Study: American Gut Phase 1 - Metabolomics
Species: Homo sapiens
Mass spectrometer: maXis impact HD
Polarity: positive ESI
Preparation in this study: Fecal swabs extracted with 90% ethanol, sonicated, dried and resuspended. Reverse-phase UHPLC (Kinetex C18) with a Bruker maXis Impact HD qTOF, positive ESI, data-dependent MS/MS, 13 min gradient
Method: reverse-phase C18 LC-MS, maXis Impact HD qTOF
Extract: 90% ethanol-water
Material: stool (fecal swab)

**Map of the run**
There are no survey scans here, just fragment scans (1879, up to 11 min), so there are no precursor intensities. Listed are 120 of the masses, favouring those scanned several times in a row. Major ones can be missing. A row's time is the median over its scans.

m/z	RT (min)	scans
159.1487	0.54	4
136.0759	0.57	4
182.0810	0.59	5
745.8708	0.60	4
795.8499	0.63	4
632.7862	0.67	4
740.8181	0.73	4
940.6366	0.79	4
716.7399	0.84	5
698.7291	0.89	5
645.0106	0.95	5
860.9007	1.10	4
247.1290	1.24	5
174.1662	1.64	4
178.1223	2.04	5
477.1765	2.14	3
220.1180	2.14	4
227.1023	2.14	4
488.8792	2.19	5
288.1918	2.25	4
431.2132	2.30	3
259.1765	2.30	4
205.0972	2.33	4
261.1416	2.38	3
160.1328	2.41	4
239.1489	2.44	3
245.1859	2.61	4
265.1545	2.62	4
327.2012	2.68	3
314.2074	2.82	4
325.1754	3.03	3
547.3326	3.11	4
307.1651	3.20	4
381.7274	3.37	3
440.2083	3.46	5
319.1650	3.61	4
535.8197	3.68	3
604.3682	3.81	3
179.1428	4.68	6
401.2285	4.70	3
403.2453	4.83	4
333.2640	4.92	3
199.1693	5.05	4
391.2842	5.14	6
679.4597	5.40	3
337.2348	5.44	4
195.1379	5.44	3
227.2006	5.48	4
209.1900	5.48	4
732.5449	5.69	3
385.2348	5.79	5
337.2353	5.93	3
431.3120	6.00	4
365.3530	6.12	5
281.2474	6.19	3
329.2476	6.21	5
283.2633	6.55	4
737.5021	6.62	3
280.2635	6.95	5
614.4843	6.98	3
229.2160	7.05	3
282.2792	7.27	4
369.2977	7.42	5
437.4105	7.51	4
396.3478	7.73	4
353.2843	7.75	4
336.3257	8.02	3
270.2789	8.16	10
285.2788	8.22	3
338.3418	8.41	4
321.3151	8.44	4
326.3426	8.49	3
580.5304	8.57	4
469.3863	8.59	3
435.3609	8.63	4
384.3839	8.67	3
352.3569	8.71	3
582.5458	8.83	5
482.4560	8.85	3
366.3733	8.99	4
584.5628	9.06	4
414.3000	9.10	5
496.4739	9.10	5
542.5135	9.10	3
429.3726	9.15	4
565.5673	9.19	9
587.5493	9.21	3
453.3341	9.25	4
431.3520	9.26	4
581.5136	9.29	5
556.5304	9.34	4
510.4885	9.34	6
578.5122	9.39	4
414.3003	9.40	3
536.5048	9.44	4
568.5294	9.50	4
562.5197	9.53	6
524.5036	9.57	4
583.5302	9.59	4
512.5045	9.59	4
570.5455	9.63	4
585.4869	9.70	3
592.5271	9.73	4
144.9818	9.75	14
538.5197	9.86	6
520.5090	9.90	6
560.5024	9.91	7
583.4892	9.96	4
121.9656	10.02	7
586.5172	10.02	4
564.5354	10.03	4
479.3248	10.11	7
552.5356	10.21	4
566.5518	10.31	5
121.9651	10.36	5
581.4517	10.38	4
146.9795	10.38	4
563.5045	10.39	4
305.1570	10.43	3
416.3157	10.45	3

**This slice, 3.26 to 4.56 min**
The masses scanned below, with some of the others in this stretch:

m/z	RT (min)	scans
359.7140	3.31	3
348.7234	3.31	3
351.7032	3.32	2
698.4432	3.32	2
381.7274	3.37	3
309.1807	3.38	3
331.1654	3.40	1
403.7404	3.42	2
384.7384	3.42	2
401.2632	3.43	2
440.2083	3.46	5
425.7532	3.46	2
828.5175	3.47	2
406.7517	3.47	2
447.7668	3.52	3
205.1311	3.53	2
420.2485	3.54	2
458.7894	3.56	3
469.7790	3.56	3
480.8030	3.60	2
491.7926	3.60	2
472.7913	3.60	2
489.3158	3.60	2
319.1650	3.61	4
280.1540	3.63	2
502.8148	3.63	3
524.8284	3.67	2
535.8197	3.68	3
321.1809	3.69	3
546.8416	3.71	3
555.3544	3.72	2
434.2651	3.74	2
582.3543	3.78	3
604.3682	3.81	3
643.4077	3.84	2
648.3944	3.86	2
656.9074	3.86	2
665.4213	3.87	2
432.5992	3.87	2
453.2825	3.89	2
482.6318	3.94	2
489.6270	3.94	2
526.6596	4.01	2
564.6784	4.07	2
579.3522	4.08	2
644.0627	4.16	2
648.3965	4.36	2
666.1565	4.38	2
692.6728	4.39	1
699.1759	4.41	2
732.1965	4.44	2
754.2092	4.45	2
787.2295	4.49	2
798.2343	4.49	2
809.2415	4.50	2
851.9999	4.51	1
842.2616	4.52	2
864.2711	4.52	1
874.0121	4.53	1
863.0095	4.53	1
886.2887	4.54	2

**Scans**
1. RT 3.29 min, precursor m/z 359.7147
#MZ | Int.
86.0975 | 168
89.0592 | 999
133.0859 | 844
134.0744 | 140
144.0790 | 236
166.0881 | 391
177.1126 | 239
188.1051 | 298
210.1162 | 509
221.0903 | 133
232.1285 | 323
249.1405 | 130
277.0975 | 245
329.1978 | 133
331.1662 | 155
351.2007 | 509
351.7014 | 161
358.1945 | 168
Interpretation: Small ions: 133.0859 C6H13O3+, 89.0592 C4H9O2+. Possible markers: 133.0859 (polyethylene glycol unit), 89.0592 (polyethylene glycol unit). No formula scored well. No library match.

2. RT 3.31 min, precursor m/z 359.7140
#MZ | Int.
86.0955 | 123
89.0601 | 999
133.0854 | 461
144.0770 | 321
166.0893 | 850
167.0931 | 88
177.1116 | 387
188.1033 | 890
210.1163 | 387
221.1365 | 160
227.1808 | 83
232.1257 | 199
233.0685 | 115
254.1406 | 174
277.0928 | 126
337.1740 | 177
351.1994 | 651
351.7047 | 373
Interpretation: Small ions: 133.0854 C6H13O3+, 86.0955 C5H12N+. Possible markers: 133.0854 (polyethylene glycol unit). No formula scored well. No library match.

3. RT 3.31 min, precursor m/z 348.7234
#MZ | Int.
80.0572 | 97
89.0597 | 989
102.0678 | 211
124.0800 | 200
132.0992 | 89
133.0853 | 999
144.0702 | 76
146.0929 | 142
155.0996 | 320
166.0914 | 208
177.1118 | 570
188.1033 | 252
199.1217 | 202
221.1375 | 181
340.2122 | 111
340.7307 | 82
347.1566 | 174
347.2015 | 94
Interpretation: Small ions: 133.0853 C6H13O3+, 89.0597 C4H9O2+. Possible markers: 133.0853 (polyethylene glycol unit), 89.0597 (polyethylene glycol unit). No formula scored well. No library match.

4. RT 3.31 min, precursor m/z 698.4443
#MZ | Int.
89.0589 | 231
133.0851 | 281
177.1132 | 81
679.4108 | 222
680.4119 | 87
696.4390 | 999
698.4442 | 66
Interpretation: Small ions: 133.0851 C6H13O3+, 89.0589 C4H9O2+. Possible markers: 133.0851 (polyethylene glycol unit), 89.0589 (polyethylene glycol unit). No formula scored well. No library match.

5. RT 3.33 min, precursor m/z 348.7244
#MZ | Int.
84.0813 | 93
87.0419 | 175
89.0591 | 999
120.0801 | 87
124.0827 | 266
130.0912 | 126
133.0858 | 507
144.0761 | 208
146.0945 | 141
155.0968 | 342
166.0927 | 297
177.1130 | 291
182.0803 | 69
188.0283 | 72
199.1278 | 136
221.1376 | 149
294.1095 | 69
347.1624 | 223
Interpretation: Small ions: 144.0761 C5H10N3O2+, 133.0858 C6H13O3+, 120.0801 C8H10N+, 89.0591 C4H9O2+. Possible markers: 133.0858 (polyethylene glycol unit), 89.0591 (polyethylene glycol unit). No formula scored well. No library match.

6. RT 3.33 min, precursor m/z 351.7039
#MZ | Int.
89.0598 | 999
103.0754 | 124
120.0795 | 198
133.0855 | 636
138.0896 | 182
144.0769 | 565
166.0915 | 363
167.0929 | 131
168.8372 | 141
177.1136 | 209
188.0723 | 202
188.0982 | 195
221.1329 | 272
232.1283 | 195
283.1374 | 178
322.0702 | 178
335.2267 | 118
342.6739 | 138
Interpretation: Small ions: 133.0855 C6H13O3+, 103.0754 C5H11O2+, 89.0598 C4H9O2+. Possible markers: 133.0855 (polyethylene glycol unit), 89.0598 (polyethylene glycol unit). No formula scored well. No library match.

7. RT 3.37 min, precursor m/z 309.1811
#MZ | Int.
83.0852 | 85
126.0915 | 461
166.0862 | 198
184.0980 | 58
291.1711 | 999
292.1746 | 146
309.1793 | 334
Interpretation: Tentative composition C16H25N2O4+. A better scan would help confirm this.

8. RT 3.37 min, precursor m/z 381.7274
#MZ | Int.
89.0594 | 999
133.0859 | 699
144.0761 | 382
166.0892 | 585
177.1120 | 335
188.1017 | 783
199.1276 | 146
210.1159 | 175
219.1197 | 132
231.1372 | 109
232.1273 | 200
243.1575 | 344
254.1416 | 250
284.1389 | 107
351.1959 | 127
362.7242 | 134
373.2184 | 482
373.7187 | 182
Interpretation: Small ions: 144.0761 C5H10N3O2+, 133.0859 C6H13O3+, 89.0594 C4H9O2+. Possible markers: 133.0859 (polyethylene glycol unit), 89.0594 (polyethylene glycol unit). No formula scored well. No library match.

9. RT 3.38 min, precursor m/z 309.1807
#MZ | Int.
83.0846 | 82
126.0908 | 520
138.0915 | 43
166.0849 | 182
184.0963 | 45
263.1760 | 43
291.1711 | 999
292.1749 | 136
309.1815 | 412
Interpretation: Tentative composition C16H25N2O4+. A better scan would help confirm this.

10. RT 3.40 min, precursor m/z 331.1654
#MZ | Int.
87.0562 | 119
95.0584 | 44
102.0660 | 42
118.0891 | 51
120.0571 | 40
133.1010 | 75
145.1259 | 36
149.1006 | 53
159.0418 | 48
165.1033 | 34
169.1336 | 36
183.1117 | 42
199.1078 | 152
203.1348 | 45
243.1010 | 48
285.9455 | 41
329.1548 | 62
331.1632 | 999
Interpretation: Small ions: 133.1010 C10H13+, 102.0660 C3H8N3O+. No formula scored well. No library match.

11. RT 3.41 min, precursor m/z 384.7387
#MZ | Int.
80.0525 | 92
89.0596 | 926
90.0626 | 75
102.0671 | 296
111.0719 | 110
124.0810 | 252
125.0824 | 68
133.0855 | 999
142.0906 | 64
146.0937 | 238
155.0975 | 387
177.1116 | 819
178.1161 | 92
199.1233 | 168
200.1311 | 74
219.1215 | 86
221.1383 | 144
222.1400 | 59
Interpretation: Small ions: 133.0855 C6H13O3+, 89.0596 C4H9O2+. Possible markers: 133.0855 (polyethylene glycol unit), 89.0596 (polyethylene glycol unit). No formula scored well. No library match.

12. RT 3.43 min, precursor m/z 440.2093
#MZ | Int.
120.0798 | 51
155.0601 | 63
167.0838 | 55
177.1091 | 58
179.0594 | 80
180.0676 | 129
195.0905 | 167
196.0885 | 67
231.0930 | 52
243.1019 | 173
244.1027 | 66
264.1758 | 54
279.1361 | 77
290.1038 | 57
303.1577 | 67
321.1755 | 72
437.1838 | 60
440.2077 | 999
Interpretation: Mass differences fit C6H8O6 to 264.1758. Small ions: 155.0601 C10H7N2+, 120.0798 C8H10N+. Possible markers: 120.0798 (phenylalanine immonium). No formula scored well. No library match.

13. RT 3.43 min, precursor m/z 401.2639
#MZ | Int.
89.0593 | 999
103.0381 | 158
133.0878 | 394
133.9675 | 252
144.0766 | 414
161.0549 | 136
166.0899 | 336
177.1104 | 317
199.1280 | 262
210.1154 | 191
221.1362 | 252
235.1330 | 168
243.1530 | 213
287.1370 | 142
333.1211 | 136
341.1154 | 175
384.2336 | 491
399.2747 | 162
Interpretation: Tentative composition C20H37N2O6+. A better scan would help confirm this.

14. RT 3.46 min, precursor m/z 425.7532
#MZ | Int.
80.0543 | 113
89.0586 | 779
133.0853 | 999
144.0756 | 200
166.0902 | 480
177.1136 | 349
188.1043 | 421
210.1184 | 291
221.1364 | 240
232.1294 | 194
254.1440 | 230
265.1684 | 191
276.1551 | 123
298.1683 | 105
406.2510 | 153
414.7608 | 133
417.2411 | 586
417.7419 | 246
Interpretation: Small ions: 144.0756 C5H10N3O2+, 133.0853 C6H13O3+. Possible markers: 133.0853 (polyethylene glycol unit). No formula scored well. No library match.

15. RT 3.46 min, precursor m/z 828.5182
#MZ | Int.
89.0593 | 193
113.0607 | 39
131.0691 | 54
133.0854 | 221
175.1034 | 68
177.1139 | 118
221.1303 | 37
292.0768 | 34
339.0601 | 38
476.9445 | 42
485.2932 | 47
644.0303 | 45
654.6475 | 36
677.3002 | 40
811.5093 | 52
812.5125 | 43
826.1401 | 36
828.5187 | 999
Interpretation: Small ions: 133.0854 C6H13O3+, 89.0593 C4H9O2+. Possible markers: 133.0854 (polyethylene glycol unit), 89.0593 (polyethylene glycol unit). No formula scored well. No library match.

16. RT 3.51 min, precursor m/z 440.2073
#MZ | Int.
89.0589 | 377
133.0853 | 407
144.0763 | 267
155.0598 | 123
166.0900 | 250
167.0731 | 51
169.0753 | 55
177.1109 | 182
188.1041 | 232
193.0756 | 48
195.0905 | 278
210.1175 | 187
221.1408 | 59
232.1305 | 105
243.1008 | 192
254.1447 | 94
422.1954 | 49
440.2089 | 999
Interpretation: Mass differences fit H2O to 422.1954. Small ions: 144.0763 C5H10N3O2+, 133.0853 C6H13O3+, 89.0589 C4H9O2+. Possible markers: 133.0853 (polyethylene glycol unit), 89.0589 (polyethylene glycol unit). No formula scored well. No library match.

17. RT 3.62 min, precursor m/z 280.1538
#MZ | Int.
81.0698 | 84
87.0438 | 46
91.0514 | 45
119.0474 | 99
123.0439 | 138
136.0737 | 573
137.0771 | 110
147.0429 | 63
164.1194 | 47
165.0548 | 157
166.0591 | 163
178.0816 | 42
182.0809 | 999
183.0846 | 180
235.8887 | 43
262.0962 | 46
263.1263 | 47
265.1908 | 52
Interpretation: Composition C15H22NO4+; not identified further. (p = 0.99). Class: Carboxylic acids and derivatives.
Peak assignments:
263.1263 C15H19O4+ (NH3 lost)
182.0809 C9H12NO3+ (C6H10O lost)
165.0548 C9H9O3+
147.0429 C9H7O2+
123.0439 C7H7O2+
87.0438 C4H7O2+
81.0698 C6H9+

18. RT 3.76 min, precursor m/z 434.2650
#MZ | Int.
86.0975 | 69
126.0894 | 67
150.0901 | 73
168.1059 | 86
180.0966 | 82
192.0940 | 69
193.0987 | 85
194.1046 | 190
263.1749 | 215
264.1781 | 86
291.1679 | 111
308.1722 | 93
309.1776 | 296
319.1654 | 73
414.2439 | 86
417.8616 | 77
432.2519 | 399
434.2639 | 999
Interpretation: Composition C23H36N3O5+; not identified further. A better scan would help confirm this.

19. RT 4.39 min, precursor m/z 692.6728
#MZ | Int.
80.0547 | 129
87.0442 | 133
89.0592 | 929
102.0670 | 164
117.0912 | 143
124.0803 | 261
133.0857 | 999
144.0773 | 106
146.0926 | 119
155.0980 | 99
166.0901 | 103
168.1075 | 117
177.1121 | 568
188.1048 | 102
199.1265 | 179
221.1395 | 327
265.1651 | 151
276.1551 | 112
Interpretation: Small ions: 133.0857 C6H13O3+, 89.0592 C4H9O2+, 87.0442 C4H7O2+. Possible markers: 133.0857 (polyethylene glycol unit), 89.0592 (polyethylene glycol unit). No formula scored well. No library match.

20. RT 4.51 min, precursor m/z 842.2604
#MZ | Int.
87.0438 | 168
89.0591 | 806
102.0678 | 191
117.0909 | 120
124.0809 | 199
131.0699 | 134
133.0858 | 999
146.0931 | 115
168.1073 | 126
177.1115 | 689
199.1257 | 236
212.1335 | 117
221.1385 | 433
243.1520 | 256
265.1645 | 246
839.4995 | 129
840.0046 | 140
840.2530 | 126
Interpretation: Small ions: 133.0858 C6H13O3+, 131.0699 C6H11O3+, 117.0909 C6H13O2+, 89.0591 C4H9O2+, 87.0438 C4H7O2+. Possible markers: 133.0858 (polyethylene glycol unit), 89.0591 (polyethylene glycol unit). No formula scored well. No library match.

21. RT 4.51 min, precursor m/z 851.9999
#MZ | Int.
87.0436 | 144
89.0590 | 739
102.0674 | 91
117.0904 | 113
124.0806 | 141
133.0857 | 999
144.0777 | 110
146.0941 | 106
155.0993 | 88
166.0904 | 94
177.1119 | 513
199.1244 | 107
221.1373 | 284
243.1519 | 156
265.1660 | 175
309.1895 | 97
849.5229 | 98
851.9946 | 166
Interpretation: Small ions: 133.0857 C6H13O3+, 117.0904 C6H13O2+, 89.0590 C4H9O2+, 87.0436 C4H7O2+. Possible markers: 133.0857 (polyethylene glycol unit), 89.0590 (polyethylene glycol unit). No formula scored well. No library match.

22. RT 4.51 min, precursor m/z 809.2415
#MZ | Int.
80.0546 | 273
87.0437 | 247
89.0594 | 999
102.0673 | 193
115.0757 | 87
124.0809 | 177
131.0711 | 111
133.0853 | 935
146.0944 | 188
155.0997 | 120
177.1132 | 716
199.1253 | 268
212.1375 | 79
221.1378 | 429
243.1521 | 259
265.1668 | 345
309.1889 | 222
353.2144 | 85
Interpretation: Small ions: 133.0853 C6H13O3+, 89.0594 C4H9O2+, 87.0437 C4H7O2+. Possible markers: 133.0853 (polyethylene glycol unit), 89.0594 (polyethylene glycol unit). No formula scored well. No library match.

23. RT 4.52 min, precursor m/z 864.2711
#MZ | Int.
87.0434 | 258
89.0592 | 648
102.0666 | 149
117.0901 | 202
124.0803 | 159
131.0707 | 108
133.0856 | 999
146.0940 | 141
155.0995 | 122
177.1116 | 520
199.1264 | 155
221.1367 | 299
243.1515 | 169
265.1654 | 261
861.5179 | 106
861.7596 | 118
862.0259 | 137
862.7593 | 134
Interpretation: Small ions: 133.0856 C6H13O3+, 117.0901 C6H13O2+, 89.0592 C4H9O2+, 87.0434 C4H7O2+. Possible markers: 133.0856 (polyethylene glycol unit), 89.0592 (polyethylene glycol unit). No formula scored well. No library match.

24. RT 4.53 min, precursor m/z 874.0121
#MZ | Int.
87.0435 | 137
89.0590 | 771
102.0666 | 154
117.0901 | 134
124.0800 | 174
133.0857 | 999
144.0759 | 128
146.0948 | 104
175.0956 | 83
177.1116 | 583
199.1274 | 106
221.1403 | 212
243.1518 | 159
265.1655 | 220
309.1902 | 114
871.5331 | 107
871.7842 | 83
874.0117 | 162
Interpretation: Small ions: 144.0759 C5H10N3O2+, 133.0857 C6H13O3+, 117.0901 C6H13O2+, 89.0590 C4H9O2+, 87.0435 C4H7O2+. Possible markers: 133.0857 (polyethylene glycol unit), 89.0590 (polyethylene glycol unit). No formula scored well. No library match.

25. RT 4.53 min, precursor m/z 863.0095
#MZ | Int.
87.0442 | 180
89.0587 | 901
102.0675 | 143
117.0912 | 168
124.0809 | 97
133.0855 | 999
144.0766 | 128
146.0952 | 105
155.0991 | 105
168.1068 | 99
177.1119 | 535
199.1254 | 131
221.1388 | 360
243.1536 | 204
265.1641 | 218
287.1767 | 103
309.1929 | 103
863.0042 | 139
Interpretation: Small ions: 144.0766 C5H10N3O2+, 133.0855 C6H13O3+, 87.0442 C4H7O2+. Possible markers: 133.0855 (polyethylene glycol unit). No formula scored well. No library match.

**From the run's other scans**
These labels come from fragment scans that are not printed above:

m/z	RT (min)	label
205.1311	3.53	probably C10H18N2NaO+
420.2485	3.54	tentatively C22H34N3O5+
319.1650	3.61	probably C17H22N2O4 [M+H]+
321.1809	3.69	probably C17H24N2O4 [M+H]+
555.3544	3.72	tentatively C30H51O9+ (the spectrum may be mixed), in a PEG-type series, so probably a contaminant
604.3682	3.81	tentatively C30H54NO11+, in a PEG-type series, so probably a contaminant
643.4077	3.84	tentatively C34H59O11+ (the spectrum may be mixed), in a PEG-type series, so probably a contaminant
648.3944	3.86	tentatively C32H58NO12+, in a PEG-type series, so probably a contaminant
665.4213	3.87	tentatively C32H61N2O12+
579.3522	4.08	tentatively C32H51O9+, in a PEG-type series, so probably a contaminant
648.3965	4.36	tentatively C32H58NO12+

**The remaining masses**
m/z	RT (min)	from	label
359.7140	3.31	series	likely a PEG-type polymer or detergent, one of a series with steps of C2H4O
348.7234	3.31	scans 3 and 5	no label
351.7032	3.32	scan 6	no label
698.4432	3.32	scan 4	no label
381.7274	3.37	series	likely a PEG-type polymer or detergent, one of a series with steps of C2H4O
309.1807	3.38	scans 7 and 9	tentatively C16H25N2O4+
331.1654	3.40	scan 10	no label
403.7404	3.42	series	likely a PEG-type polymer or detergent, one of a series with steps of C2H4O
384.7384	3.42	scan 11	no label
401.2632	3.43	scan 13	tentatively C20H37N2O6+
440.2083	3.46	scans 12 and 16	no label
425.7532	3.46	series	likely a PEG-type polymer or detergent, one of a series with steps of C2H4O
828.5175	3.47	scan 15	no label
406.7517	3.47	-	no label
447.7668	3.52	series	likely a PEG-type polymer or detergent, one of a series with steps of C2H4O
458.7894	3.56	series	likely a PEG-type polymer or detergent, one of a series with steps of C2H4O
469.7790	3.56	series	likely a PEG-type polymer or detergent, one of a series with steps of C2H4O
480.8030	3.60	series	likely a PEG-type polymer or detergent, one of a series with steps of C2H4O
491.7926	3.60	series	likely a PEG-type polymer or detergent, one of a series with steps of C2H4O
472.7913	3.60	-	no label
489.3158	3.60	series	likely a PEG-type polymer or detergent, one of a series with steps of C2H4O
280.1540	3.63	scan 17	C15H22NO4+
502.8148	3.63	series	likely a PEG-type polymer or detergent, one of a series with steps of C2H4O
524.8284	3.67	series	likely a PEG-type polymer or detergent, one of a series with steps of C2H4O
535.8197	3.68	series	likely a PEG-type polymer or detergent, one of a series with steps of C2H4O
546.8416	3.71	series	likely a PEG-type polymer or detergent, one of a series with steps of C2H4O
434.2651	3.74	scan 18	probably C23H36N3O5+
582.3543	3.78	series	likely a PEG-type polymer or detergent, one of a series with steps of C2H4O
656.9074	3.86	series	likely a PEG-type polymer or detergent, one of a series with steps of C2H4O
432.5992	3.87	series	likely a PEG-type polymer or detergent, one of a series with steps of C2H4O
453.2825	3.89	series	likely a PEG-type polymer or detergent, one of a series with steps of C2H4O
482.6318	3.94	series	likely a PEG-type polymer or detergent, one of a series with steps of C2H4O
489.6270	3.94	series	likely a PEG-type polymer or detergent, one of a series with steps of C2H4O
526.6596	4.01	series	likely a PEG-type polymer or detergent, one of a series with steps of C2H4O
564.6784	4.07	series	likely a PEG-type polymer or detergent, one of a series with steps of C2H4O
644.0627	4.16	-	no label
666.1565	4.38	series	likely a PEG-type polymer or detergent, one of a series with steps of C2H4O
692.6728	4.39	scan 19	no label
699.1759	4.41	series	likely a PEG-type polymer or detergent, one of a series with steps of C2H4O
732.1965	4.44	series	likely a PEG-type polymer or detergent, one of a series with steps of C2H4O
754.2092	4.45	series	likely a PEG-type polymer or detergent, one of a series with steps of C2H4O
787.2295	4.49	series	likely a PEG-type polymer or detergent, one of a series with steps of C2H4O
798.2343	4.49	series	likely a PEG-type polymer or detergent, one of a series with steps of C2H4O
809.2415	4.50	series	likely a PEG-type polymer or detergent, one of a series with steps of C2H4O
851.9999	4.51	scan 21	no label
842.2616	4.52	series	likely a PEG-type polymer or detergent, one of a series with steps of C2H4O
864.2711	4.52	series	likely a PEG-type polymer or detergent, one of a series with steps of C2H4O
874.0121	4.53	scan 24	no label
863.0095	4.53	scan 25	no label
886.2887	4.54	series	likely a PEG-type polymer or detergent, one of a series with steps of C2H4O